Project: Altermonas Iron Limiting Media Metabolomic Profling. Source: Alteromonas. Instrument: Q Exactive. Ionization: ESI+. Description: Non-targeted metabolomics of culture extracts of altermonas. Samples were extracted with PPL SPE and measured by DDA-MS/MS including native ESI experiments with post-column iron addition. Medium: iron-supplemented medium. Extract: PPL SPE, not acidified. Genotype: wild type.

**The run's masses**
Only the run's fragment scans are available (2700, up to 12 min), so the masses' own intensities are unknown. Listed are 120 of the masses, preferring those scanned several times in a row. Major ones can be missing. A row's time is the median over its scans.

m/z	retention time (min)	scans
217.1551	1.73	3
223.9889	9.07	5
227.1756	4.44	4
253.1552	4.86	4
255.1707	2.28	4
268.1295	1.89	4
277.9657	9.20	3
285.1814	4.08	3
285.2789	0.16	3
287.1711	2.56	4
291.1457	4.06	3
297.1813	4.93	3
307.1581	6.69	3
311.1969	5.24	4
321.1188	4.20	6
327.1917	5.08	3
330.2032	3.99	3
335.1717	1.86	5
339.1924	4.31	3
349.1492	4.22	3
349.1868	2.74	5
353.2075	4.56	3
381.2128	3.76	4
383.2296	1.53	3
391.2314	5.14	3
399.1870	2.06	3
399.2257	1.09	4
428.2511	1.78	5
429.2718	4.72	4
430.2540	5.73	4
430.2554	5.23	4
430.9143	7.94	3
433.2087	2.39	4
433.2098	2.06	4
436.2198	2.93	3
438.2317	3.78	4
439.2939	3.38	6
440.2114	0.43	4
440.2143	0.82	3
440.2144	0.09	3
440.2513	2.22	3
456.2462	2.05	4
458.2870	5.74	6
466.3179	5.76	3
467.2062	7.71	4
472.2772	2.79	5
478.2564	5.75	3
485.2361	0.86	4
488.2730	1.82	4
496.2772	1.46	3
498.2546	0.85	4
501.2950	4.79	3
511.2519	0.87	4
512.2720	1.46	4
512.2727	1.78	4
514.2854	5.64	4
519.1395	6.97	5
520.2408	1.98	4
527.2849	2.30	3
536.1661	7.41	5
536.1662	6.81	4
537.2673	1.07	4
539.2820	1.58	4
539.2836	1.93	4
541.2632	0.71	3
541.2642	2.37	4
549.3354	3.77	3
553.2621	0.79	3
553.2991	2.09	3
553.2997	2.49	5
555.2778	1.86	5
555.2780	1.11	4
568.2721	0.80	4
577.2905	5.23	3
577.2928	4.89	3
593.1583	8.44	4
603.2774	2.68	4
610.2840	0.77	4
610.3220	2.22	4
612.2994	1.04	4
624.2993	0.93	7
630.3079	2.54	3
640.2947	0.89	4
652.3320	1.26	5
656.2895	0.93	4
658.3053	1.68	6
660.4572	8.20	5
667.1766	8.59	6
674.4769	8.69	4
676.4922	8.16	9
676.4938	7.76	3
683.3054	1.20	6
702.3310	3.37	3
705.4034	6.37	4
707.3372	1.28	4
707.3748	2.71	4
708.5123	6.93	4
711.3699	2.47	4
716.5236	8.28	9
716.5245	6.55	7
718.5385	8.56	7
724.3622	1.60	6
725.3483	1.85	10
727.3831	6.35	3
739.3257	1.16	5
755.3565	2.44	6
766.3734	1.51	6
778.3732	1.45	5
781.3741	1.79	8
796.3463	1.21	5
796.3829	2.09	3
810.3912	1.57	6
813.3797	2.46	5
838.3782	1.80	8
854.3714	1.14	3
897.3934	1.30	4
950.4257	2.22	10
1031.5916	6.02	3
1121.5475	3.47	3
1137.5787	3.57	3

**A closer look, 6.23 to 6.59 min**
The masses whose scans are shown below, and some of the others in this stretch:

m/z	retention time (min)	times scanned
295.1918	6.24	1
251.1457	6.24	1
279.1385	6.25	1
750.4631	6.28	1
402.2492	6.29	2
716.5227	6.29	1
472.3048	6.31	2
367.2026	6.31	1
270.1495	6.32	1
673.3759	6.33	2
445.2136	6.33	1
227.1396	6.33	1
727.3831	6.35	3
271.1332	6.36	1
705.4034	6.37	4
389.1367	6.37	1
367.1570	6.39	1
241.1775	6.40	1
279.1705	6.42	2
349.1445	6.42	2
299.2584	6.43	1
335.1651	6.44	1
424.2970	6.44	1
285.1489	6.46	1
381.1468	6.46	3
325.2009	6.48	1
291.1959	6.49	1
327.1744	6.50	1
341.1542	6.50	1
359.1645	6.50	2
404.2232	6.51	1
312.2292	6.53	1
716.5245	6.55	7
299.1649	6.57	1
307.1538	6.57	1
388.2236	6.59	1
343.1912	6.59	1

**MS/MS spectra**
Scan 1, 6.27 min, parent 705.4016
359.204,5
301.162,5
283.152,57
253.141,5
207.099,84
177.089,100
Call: Tentative formulas, best first: C33H62NaO14+, score 0.23.

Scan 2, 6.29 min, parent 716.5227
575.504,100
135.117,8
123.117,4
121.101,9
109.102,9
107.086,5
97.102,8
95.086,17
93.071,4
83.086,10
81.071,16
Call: Lipid: PE 34:2 (C39H74NO8P, [M+H]+).
Peak formulas, by exact mass: 81.071 C6H9+; 83.086 C6H11+; 93.071 C7H9+; 95.086 C7H11+; 97.102 C7H13+; 107.086 C8H11+; 109.102 C8H13+; 121.101 C9H13+; 123.117 C9H15+; 135.117 C10H15+; 575.504 C37H67O4+ (C2H8NO4P lost)

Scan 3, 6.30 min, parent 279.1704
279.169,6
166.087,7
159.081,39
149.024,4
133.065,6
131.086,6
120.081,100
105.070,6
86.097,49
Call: [M+H]+ of C15H22N2O3; a weak lead is H-Phe-Leu-OH, CC(C)CC(NC(=O)C(N)Cc1ccccc1)C(=O)O or something close to it. (p = 0.52).
Peak formulas, by exact mass: 86.097 C5H12N+ (C10H11NO3 lost); 105.070 C8H9+ (C7H14N2O3 lost); 120.081 C8H10N+ (C7H13NO3 lost); 131.086 C10H11+ (C5H12N2O3 lost); 133.065 C9H9O+ (C6H14N2O2 lost); 149.024 C8H5O3+ (C7H18N2 lost); 159.081 C11H11O+ (C4H12N2O2 lost); 166.087 C9H12NO2+ (C6H11NO lost); 279.169 C15H23N2O3+ (precursor)

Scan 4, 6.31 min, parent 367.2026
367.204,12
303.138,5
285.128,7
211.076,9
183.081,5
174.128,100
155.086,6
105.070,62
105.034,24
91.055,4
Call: Tentative formulas, best first: C22H27N2O3+, score 0.68. The first would be C22H26N2O3 as [M+H]+. Assuming C22H27N2O3+: fragments: 303.138 C21H19O2+, 285.128 C21H17O+, 211.076 C14H11O2+, 183.081 C13H11O+, 174.128 C12H16N+, 155.086 C12H11+, 105.070 C8H9+, 105.034 C7H5O+, 91.055 C7H7+.

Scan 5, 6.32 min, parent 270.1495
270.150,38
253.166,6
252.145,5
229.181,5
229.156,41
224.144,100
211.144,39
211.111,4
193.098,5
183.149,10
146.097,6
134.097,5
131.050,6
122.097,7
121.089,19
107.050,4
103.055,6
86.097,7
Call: Ion C17H20NO2+, likely [M+H]+ of C17H19NO2; structure open. (p = 0.88).
Peak formulas, by exact mass: 86.097 C5H12N+ (C12H8O2 lost); 103.055 C8H7+ (C9H13NO2 lost); 107.050 C7H7O+ (C10H13NO lost); 121.089 C8H11N+•; 122.097 C8H12N+ (C9H8O2 lost); 131.050 C9H7O+ (C8H13NO lost); 134.097 C9H12N+ (C8H8O2 lost); 146.097 C10H12N+ (C7H8O2 lost); 211.111 C15H15O+ (C2H5NO lost); 224.144 C16H18N+ (CH2O2 lost); 270.150 C17H20NO2+ (precursor)

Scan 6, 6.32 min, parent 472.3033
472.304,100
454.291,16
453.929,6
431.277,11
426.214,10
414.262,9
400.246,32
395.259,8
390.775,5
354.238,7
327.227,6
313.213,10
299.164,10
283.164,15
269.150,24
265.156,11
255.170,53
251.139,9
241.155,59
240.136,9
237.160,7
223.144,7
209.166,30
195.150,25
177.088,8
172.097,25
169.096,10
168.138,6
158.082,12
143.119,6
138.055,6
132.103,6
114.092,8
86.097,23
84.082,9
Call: Ion formula probably C26H43NNaO5+. Another ion of the same compound would help confirm this.

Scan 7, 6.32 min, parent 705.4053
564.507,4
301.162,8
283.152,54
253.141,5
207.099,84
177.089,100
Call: Tentative formulas, best first: C33H62NaO14+, score 0.23.

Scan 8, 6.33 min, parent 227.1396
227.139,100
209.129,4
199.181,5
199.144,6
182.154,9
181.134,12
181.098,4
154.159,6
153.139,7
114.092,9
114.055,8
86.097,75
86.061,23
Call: Composition C11H19N2O3+; not identified further. (p = 1.00).
Peak formulas, by exact mass: 86.061 C4H8NO+ (C7H11NO2 lost); 86.097 C5H12N+ (C6H7NO3 lost); 114.055 C5H8NO2+ (C6H11NO lost); 114.092 C6H12NO+ (C5H7NO2 lost); 153.139 C9H17N2+ (C2H2O3 lost); 181.098 C9H13N2O2+ (C2H6O lost); 181.134 C10H17N2O+ (CH2O2 lost); 199.144 C10H19N2O2+ (CO lost); 209.129 C11H17N2O2+ (H2O lost); 227.139 C11H19N2O3+ (precursor)

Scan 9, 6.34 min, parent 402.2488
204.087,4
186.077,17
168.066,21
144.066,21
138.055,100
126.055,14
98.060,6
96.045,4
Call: Ion C20H36NO7+, likely [M+H]+ of C20H35NO7; structure open. (p = 0.80).
Peak formulas, by exact mass: 96.045 C5H6NO+; 98.060 C5H8NO+; 126.055 C6H8NO2+; 138.055 C7H8NO2+; 144.066 C6H10NO3+; 168.066 C8H10NO3+; 186.077 C8H12NO4+; 204.087 C8H14NO5+ (C12H22O2 lost)

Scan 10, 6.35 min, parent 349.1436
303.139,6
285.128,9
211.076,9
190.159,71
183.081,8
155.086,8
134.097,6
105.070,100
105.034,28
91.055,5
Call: Composition C22H21O4+; not identified further. (p = 0.99).
Peak formulas, by exact mass: 91.055 C7H7+; 105.034 C7H5O+; 105.070 C8H9+; 155.086 C12H11+ (C10H10O4 lost); 183.081 C13H11O+ (C9H10O3 lost); 211.076 C14H11O2+ (C8H10O2 lost); 285.128 C21H17O+ (CH2O2 + H2O lost); 303.139 C21H19O2+ (CH2O2 lost)

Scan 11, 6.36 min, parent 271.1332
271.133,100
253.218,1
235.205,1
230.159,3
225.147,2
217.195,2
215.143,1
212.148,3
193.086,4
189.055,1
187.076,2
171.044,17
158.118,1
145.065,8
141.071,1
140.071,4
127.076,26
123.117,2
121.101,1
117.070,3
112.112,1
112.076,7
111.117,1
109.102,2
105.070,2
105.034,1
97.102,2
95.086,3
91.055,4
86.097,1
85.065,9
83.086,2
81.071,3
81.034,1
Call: Ion C17H19O3+, likely [M+H]+ of C17H18O3; structure open. (p = 0.94). Likely class: Pyrans.
Peak formulas, by exact mass: 81.034 C5H5O+ (C12H14O2 lost); 81.071 C6H9+ (C11H10O3 lost); 83.086 C6H11+ (C11H8O3 lost); 85.065 C5H9O+ (C12H10O2 lost); 91.055 C7H7+ (C10H12O3 lost); 95.086 C7H11+ (C10H8O3 lost); 97.102 C7H13+ (C10H6O3 lost); 105.034 C7H5O+ (C10H14O2 lost); 105.070 C8H9+ (C9H10O3 lost); 109.102 C8H13+ (C9H6O3 lost); 117.070 C9H9+ (C8H10O3 lost); 121.101 C9H13+ (C8H6O3 lost); 123.117 C9H15+ (C8H4O3 lost); 127.076 C7H11O2+ (C10H8O lost); 141.071 C11H9+ (C6H10O3 lost); 145.065 C10H9O+ (C7H10O2 lost); 171.044 C11H7O2+ (C6H12O lost); 187.076 C12H11O2+ (C5H8O lost); 189.055 C11H9O3+ (C6H10 lost); 193.086 C11H13O3+ (C6H6 lost); 215.143 C15H19O+ (C2O2 lost); 271.133 C17H19O3+ (precursor)

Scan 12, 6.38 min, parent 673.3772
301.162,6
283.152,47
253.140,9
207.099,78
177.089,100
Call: Not annotated.

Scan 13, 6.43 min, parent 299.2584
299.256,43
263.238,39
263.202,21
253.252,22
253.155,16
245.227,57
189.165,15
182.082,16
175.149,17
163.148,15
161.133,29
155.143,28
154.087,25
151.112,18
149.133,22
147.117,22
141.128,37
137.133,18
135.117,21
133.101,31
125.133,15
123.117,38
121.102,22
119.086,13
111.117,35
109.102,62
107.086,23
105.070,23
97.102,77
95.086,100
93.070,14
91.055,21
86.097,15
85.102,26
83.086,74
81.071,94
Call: Formula only (level 4): ion C18H35O3+; adduct uncertain.
Peak formulas, by exact mass: 81.071 C6H9+; 83.086 C6H11+; 85.102 C6H13+; 91.055 C7H7+; 93.070 C7H9+; 95.086 C7H11+; 97.102 C7H13+; 105.070 C8H9+; 107.086 C8H11+; 109.102 C8H13+ (C10H22O3 lost); 111.117 C8H15+ (C10H20O3 lost); 119.086 C9H11+; 121.102 C9H13+; 123.117 C9H15+ (C9H20O3 lost); 125.133 C9H17+ (C9H18O3 lost); 133.101 C10H13+; 135.117 C10H15+; 137.133 C10H17+ (C8H18O3 lost); 141.128 C9H17O+ (C9H18O2 lost); 147.117 C11H15+; 149.133 C11H17+; 151.112 C10H15O+; 155.143 C10H19O+ (C8H16O2 lost); 161.133 C12H17+; 163.148 C12H19+; 245.227 C18H29+ (3 H2O lost); 253.252 C17H33O+ (CH2O2 lost); 263.238 C18H31O+ (2 H2O lost); 299.256 C18H35O3+ (precursor)

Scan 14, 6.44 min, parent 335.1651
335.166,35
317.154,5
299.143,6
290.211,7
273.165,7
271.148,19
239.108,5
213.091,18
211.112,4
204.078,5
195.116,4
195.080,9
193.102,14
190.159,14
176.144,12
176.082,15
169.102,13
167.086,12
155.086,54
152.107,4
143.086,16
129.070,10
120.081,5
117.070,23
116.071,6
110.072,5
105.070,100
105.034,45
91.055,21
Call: Composition C22H23O3+; not identified further. (p = 1.00).
Peak formulas, by exact mass: 91.055 C7H7+; 105.034 C7H5O+; 105.070 C8H9+; 117.070 C9H9+; 129.070 C10H9+; 143.086 C11H11+ (C11H12O3 lost); 155.086 C12H11+ (C10H12O3 lost); 167.086 C13H11+ (C9H12O3 lost); 169.102 C13H13+ (C9H10O3 lost); 193.102 C15H13+ (C7H10O3 lost); 195.080 C14H11O+ (C8H12O2 lost); 195.116 C15H15+ (C7H8O3 lost); 211.112 C15H15O+ (C7H8O2 lost); 213.091 C14H13O2+ (C8H10O lost); 239.108 C16H15O2+ (C6H8O lost); 271.148 C21H19+ (CH2O2 + H2O lost); 273.165 C21H21+ (CH2O3 lost); 299.143 C22H19O+ (2 H2O lost); 317.154 C22H21O2+ (H2O lost); 335.166 C22H23O3+ (precursor)

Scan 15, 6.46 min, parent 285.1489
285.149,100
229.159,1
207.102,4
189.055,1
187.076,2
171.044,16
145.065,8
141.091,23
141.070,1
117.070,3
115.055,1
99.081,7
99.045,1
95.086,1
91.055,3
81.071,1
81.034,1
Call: Composition C18H21O3+; not identified further. (p = 1.00).
Peak formulas, by exact mass: 81.034 C5H5O+; 81.071 C6H9+; 91.055 C7H7+ (C11H14O3 lost); 95.086 C7H11+ (C11H10O3 lost); 99.045 C5H7O2+ (C13H14O lost); 99.081 C6H11O+ (C12H10O2 lost); 115.055 C9H7+ (C9H14O3 lost); 117.070 C9H9+ (C9H12O3 lost); 141.070 C11H9+ (C7H12O3 lost); 141.091 C8H13O2+ (C10H8O lost); 145.065 C10H9O+ (C8H12O2 lost); 171.044 C11H7O2+ (C7H14O lost); 187.076 C12H11O2+ (C6H10O lost); 189.055 C11H9O3+ (C7H12 lost); 207.102 C12H15O3+ (C6H6 lost); 229.159 C16H21O+ (C2O2 lost); 285.149 C18H21O3+ (precursor)

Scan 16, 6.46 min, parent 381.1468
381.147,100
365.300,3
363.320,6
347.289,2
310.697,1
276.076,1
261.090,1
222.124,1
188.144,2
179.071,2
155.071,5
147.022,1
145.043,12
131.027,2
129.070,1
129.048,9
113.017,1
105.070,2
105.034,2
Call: Composition C24H22NaO3+; not identified further. Another ion of the same compound would help confirm this.

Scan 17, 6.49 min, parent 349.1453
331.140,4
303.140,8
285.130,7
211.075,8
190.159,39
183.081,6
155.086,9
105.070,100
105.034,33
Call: Composition C22H21O4+; not identified further. (p = 0.99).
Peak formulas, by exact mass: 105.034 C7H5O+; 105.070 C8H9+; 155.086 C12H11+ (C10H10O4 lost); 183.081 C13H11O+ (C9H10O3 lost); 211.075 C14H11O2+ (C8H10O2 lost)

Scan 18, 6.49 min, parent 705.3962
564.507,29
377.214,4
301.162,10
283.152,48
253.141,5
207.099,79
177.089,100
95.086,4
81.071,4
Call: Tentative formulas, best first: C40H58NaO9+, score 0.08.

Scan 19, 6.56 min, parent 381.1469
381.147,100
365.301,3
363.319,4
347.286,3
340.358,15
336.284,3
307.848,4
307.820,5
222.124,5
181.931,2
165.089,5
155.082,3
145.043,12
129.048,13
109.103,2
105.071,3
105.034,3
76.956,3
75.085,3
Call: Composition C24H22NaO3+; not identified further. Another ion of the same compound would help confirm this.

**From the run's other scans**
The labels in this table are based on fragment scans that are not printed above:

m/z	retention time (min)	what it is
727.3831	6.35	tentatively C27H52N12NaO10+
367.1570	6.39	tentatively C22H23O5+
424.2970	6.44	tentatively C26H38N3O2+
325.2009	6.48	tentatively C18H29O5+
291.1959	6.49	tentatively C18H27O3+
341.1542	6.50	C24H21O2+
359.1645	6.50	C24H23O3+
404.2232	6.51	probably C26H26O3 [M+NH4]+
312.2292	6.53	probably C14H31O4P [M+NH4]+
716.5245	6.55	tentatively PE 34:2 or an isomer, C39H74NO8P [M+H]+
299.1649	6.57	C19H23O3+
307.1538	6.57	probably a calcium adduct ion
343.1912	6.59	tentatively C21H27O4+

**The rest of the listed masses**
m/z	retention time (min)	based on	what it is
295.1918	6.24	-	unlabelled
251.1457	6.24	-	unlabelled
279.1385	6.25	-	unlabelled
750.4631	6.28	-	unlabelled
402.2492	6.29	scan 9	probably C20H35NO7 [M+H]+
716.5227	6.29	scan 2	PE 34:2, C39H74NO8P [M+H]+
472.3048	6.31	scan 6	tentatively C26H43NNaO5+
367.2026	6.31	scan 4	unlabelled
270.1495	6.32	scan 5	probably C17H19NO2 [M+H]+
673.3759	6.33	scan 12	unlabelled
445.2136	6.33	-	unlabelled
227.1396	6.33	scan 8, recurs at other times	C11H19N2O3+ (perhaps background, or a peak's tail)
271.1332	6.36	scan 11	probably C17H18O3 [M+H]+
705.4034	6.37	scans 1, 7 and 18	unlabelled
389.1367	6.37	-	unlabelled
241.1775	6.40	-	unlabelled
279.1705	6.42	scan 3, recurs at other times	tentatively H-Phe-Leu-OH or an isomer, C15H22N2O3 [M+H]+ (perhaps background, or a peak's tail)
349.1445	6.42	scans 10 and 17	C22H21O4+
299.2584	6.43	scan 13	C18H35O3+
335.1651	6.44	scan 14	C22H23O3+
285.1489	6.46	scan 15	C18H21O3+
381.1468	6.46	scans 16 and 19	probably C24H22NaO3+
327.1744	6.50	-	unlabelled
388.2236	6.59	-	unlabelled